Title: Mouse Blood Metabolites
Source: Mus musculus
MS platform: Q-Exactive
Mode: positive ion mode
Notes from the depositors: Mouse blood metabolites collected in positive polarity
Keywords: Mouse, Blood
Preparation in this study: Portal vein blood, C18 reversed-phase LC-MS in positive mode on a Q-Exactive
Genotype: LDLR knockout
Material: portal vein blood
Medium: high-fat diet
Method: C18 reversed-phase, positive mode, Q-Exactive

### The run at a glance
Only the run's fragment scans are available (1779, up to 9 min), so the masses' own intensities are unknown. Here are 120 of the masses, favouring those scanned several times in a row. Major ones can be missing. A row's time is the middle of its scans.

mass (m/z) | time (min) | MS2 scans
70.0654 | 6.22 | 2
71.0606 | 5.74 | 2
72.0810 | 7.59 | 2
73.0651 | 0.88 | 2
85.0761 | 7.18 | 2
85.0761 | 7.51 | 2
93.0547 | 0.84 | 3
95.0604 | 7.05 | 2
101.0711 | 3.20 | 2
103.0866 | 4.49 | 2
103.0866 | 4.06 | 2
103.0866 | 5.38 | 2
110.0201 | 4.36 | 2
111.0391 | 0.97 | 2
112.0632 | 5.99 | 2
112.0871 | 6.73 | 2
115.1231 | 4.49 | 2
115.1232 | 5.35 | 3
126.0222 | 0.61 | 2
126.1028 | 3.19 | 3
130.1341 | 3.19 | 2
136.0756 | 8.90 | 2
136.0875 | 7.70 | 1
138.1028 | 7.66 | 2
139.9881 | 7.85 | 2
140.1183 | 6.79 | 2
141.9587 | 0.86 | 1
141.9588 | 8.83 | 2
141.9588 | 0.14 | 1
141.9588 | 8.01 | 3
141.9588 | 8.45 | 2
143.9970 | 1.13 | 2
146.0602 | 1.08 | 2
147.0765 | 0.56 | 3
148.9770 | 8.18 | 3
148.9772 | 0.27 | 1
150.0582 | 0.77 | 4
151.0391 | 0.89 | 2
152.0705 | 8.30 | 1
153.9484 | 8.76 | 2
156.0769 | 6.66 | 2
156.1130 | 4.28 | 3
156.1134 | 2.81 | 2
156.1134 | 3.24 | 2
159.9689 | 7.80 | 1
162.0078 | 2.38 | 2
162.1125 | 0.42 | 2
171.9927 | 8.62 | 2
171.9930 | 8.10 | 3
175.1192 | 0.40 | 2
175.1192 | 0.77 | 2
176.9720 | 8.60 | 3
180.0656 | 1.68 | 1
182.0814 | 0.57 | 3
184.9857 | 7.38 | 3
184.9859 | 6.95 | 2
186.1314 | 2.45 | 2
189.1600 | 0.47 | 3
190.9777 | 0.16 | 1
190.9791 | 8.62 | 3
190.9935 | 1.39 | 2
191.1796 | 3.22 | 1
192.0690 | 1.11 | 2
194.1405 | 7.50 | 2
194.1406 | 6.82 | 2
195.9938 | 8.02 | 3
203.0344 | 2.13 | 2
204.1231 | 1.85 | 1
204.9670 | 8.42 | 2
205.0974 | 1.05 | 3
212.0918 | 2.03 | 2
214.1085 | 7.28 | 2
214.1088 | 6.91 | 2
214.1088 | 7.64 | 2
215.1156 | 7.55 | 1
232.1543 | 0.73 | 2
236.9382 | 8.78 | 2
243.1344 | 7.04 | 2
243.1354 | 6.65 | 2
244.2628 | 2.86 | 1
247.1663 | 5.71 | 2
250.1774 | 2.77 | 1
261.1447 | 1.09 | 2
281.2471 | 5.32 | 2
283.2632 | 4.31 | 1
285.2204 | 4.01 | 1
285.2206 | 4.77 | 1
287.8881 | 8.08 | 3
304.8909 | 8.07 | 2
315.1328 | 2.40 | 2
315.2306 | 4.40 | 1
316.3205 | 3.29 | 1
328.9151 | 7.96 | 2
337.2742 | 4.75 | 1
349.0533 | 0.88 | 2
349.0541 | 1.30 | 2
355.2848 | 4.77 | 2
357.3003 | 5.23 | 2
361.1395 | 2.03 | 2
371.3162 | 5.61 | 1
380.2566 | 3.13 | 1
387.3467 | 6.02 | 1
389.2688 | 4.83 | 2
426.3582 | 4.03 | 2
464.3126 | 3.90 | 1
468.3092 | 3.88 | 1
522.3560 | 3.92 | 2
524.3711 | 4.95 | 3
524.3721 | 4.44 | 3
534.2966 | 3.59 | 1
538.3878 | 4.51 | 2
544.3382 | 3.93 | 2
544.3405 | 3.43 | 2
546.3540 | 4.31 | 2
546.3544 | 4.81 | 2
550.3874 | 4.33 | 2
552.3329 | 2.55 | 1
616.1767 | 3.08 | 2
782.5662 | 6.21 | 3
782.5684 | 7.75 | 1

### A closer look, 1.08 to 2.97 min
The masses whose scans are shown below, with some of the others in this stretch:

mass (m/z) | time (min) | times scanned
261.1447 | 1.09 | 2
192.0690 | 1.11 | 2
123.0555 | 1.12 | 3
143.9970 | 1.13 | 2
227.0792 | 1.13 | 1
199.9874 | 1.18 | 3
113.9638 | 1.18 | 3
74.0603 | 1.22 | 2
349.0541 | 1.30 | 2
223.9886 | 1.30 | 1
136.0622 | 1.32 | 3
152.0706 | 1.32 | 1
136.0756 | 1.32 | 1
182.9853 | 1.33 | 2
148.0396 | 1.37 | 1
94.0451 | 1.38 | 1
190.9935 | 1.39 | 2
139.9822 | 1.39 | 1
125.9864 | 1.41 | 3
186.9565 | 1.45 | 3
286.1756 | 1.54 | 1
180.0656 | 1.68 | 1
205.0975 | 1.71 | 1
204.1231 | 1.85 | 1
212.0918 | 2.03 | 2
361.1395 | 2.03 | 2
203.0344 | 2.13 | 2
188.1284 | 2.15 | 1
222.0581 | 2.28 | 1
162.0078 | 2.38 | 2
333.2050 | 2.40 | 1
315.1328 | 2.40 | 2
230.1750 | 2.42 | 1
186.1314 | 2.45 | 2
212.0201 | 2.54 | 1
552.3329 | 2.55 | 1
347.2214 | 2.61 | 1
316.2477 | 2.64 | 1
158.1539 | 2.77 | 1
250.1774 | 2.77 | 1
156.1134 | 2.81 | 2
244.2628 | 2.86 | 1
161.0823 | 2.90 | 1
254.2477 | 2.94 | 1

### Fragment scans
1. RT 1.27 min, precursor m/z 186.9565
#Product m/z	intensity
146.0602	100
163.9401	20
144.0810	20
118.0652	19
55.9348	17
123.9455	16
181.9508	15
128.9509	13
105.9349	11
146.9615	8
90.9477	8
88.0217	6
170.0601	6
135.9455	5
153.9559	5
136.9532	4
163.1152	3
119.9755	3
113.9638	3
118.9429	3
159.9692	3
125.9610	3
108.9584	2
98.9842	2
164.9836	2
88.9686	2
Probably not a sample metabolite as such: iron adduct ion, FeC4H5NO4+. Estimated probability 0.97.

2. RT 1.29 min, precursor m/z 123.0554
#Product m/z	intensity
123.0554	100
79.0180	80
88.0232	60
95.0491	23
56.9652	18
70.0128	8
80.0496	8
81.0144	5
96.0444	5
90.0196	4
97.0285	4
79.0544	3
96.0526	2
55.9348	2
C6H7N2O+; most likely C6H6N2O as [M+H]+. No structure assigned.

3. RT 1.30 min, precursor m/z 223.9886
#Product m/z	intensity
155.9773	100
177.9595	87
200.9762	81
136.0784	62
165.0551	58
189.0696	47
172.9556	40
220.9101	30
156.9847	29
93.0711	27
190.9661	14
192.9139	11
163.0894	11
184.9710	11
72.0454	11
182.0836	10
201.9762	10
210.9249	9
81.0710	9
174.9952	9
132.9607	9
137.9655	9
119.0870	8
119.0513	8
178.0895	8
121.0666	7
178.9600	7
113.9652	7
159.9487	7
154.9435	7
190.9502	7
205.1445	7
Likely inorganic or metal-containing ion. A better scan would help confirm this. Estimated probability 0.78.

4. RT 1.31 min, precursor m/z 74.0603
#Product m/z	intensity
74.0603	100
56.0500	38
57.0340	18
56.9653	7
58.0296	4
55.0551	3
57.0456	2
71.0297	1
C3H8NO+; most likely C3H7NO as [M+H]+. No structure assigned. Estimated probability 0.99.
Candidates for C3H7NO [M+H]+, with the chance of each: 0.39 Aminoacetone, CC(=O)CN; 0.04 Propanamide, CCC(N)=O; 0.03 3-Aminopropanal, NCCC=O; 0.54 something else
Peak formulas, by exact mass: 74.0603 precursor; 58.0296 C2H4NO+; 57.0340 C3H5O+; 56.0500 C3H6N+

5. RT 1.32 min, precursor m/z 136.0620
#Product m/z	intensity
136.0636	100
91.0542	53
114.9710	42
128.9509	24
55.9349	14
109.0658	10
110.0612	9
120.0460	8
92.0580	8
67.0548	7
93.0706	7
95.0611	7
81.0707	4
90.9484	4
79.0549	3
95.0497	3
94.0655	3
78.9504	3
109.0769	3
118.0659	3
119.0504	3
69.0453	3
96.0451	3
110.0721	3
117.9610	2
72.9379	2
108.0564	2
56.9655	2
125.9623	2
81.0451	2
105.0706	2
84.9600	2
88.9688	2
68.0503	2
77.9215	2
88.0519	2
Tentative composition C5H6N5+. The call may need more than this one scan.

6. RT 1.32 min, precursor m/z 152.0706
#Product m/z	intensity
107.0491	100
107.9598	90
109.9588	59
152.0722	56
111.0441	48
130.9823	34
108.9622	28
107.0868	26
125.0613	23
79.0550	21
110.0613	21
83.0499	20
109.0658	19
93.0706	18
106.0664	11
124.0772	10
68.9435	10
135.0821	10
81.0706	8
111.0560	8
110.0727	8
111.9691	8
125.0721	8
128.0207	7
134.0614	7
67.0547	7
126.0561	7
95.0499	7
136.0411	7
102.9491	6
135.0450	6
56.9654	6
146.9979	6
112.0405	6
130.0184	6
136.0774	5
The ion is C8H10NO2+.

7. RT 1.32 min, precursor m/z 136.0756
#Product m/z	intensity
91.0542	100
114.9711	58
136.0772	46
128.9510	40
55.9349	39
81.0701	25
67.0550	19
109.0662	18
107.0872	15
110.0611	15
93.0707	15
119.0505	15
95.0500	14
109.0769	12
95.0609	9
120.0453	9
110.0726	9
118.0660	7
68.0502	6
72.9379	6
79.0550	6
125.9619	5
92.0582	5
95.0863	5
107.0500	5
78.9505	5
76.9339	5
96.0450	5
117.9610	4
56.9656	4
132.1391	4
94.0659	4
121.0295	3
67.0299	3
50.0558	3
Tentative composition C8H10NO+.

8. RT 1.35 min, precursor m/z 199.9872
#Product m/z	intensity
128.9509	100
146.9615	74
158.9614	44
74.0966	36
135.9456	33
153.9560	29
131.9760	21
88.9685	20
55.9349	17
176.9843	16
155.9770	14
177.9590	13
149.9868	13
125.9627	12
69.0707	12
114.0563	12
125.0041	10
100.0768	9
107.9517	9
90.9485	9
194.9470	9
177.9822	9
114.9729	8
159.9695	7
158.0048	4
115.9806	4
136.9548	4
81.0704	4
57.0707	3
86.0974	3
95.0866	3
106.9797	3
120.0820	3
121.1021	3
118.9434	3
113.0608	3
Likely inorganic or metal-containing ion. Estimated probability 0.80.

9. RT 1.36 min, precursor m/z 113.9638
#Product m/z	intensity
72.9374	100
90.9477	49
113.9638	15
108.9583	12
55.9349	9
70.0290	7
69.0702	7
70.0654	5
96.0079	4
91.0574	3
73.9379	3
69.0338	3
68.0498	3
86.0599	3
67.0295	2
Probably not a sample metabolite as such: iron adduct ion, FeC2H4NO+. Estimated probability 0.97.

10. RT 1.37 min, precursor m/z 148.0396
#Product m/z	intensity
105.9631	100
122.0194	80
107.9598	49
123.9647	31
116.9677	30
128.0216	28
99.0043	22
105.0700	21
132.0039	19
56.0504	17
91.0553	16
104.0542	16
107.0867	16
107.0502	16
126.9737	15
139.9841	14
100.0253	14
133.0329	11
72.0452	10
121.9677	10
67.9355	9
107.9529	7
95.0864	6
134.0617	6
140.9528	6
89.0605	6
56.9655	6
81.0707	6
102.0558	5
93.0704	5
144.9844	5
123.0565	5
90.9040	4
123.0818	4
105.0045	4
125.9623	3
Fragments with one fitting formula: 72.0452 C3H6NO+, 56.0504 C3H6N+.

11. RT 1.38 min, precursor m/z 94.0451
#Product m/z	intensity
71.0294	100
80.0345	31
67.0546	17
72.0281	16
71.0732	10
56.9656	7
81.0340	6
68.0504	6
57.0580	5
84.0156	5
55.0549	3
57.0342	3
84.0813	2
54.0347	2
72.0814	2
Unknown.

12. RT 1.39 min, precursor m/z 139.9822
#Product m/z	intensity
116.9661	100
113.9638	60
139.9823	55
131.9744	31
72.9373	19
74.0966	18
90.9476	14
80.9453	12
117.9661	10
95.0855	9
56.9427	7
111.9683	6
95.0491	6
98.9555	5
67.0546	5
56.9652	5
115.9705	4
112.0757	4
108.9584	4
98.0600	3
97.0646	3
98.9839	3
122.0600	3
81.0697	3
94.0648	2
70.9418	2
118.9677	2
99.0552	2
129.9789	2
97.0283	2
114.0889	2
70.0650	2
Likely inorganic or metal-containing ion. Estimated probability 0.80.

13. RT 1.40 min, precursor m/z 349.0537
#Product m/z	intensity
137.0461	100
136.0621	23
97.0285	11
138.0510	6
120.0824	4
[M+H]+ of C10H13N4O8P; best candidate, uncertain: Inosine-5'-monophosphate, O=c1nc[nH]c2c1ncn2C1OC(COP(=O)(O)O)C(O)C1O. Estimated probability 0.68. Likely class: Purine nucleotides.
Candidates for C10H13N4O8P [M+H]+, with the chance of each: 0.68 Inosine-5'-monophosphate, O=c1nc[nH]c2c1ncn2C1OC(COP(=O)(O)O)C(O)C1O; 0.32 something else
Peak formulas, by exact mass: 137.0461 C5H5N4O+; 136.0621 C7H8N2O+•; 97.0285 C5H5O2+

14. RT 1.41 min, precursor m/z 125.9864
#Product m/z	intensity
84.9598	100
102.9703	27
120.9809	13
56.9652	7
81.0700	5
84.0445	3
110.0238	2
Probably not a sample metabolite as such: calcium adduct ion, CaC3H4NO2+. Estimated probability 0.65.

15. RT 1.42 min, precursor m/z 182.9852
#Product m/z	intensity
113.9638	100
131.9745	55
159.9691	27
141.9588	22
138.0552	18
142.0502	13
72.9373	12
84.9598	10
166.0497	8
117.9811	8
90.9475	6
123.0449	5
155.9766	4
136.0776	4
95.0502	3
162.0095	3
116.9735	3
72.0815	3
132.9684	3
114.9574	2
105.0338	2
Likely inorganic or metal-containing ion. Estimated probability 0.80.

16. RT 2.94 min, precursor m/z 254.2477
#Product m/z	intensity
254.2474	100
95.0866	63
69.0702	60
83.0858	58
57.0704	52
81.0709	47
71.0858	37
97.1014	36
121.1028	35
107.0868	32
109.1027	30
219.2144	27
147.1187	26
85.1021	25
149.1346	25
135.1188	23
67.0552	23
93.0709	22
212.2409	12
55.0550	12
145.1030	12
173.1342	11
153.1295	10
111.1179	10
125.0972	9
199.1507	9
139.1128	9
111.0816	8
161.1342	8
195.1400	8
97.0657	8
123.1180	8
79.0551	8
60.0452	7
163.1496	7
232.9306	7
The ion is C16H32NO+. Estimated probability 1.00.
Peak formulas, by exact mass: 254.2474 precursor; 139.1128 C9H15O+; 125.0972 C8H13O+; 123.1180 C9H15+; 111.1179 C8H15+; 111.0816 C7H11O+; 97.1014 C7H13+; 97.0657 C6H9O+; 95.0866 C7H11+; 93.0709 C7H9+; 85.1021 C6H13+; 83.0858 C6H11+; 81.0709 C6H9+; 79.0551 C6H7+; 71.0858 C5H11+; 69.0702 C5H9+; 67.0552 C5H7+; 60.0452 C2H6NO+; 57.0704 C4H9+; 55.0550 C4H7+

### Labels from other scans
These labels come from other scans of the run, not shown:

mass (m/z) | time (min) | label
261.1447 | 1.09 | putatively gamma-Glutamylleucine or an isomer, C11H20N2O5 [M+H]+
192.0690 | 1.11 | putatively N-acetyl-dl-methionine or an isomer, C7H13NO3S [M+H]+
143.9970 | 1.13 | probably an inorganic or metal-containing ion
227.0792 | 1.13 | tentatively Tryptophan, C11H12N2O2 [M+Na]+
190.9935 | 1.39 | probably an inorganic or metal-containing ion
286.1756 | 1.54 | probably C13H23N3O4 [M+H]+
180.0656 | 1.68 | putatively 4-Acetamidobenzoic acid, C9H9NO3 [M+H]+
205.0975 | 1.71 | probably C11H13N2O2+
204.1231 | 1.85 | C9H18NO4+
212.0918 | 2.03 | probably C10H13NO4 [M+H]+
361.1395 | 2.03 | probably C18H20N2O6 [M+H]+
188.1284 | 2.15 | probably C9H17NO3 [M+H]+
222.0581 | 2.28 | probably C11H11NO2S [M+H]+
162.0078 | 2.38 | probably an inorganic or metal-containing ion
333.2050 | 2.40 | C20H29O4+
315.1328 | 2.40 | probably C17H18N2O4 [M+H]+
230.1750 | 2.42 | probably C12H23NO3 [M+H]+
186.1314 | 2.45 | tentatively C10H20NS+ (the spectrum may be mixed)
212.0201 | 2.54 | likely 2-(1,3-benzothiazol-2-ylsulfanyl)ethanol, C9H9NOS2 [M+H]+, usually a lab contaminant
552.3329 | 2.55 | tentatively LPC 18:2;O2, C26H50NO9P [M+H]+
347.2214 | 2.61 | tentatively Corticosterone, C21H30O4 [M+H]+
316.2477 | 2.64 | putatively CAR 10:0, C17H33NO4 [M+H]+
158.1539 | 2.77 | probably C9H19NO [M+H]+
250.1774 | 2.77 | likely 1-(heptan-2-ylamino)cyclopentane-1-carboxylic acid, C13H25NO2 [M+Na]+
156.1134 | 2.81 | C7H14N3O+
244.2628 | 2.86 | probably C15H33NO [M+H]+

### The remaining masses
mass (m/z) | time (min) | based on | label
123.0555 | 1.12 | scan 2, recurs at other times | probably C6H6N2O [M+H]+ (perhaps background, or a peak's tail)
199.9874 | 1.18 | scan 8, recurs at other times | probably an inorganic or metal-containing ion (perhaps background, or a peak's tail)
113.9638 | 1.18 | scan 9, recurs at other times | probably an iron adduct ion (perhaps background, or a peak's tail)
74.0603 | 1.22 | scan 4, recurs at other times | probably C3H7NO [M+H]+ (perhaps background, or a peak's tail)
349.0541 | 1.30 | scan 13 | tentatively Inosine-5'-monophosphate, C10H13N4O8P [M+H]+
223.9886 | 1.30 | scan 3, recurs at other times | probably an inorganic or metal-containing ion (perhaps background, or a peak's tail)
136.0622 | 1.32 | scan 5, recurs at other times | tentatively C5H6N5+ (perhaps background, or a peak's tail)
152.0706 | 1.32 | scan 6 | probably C8H10NO2+
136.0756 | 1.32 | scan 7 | tentatively C8H10NO+
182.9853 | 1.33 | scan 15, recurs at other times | probably an inorganic or metal-containing ion (perhaps background, or a peak's tail)
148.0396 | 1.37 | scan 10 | unknown
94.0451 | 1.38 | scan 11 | unknown
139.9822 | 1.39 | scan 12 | probably an inorganic or metal-containing ion
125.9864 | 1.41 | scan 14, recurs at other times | probably a calcium adduct ion (perhaps background, or a peak's tail)
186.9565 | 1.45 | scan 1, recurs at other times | probably an iron adduct ion (perhaps background, or a peak's tail)
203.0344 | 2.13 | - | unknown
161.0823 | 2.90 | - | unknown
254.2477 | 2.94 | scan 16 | C16H32NO+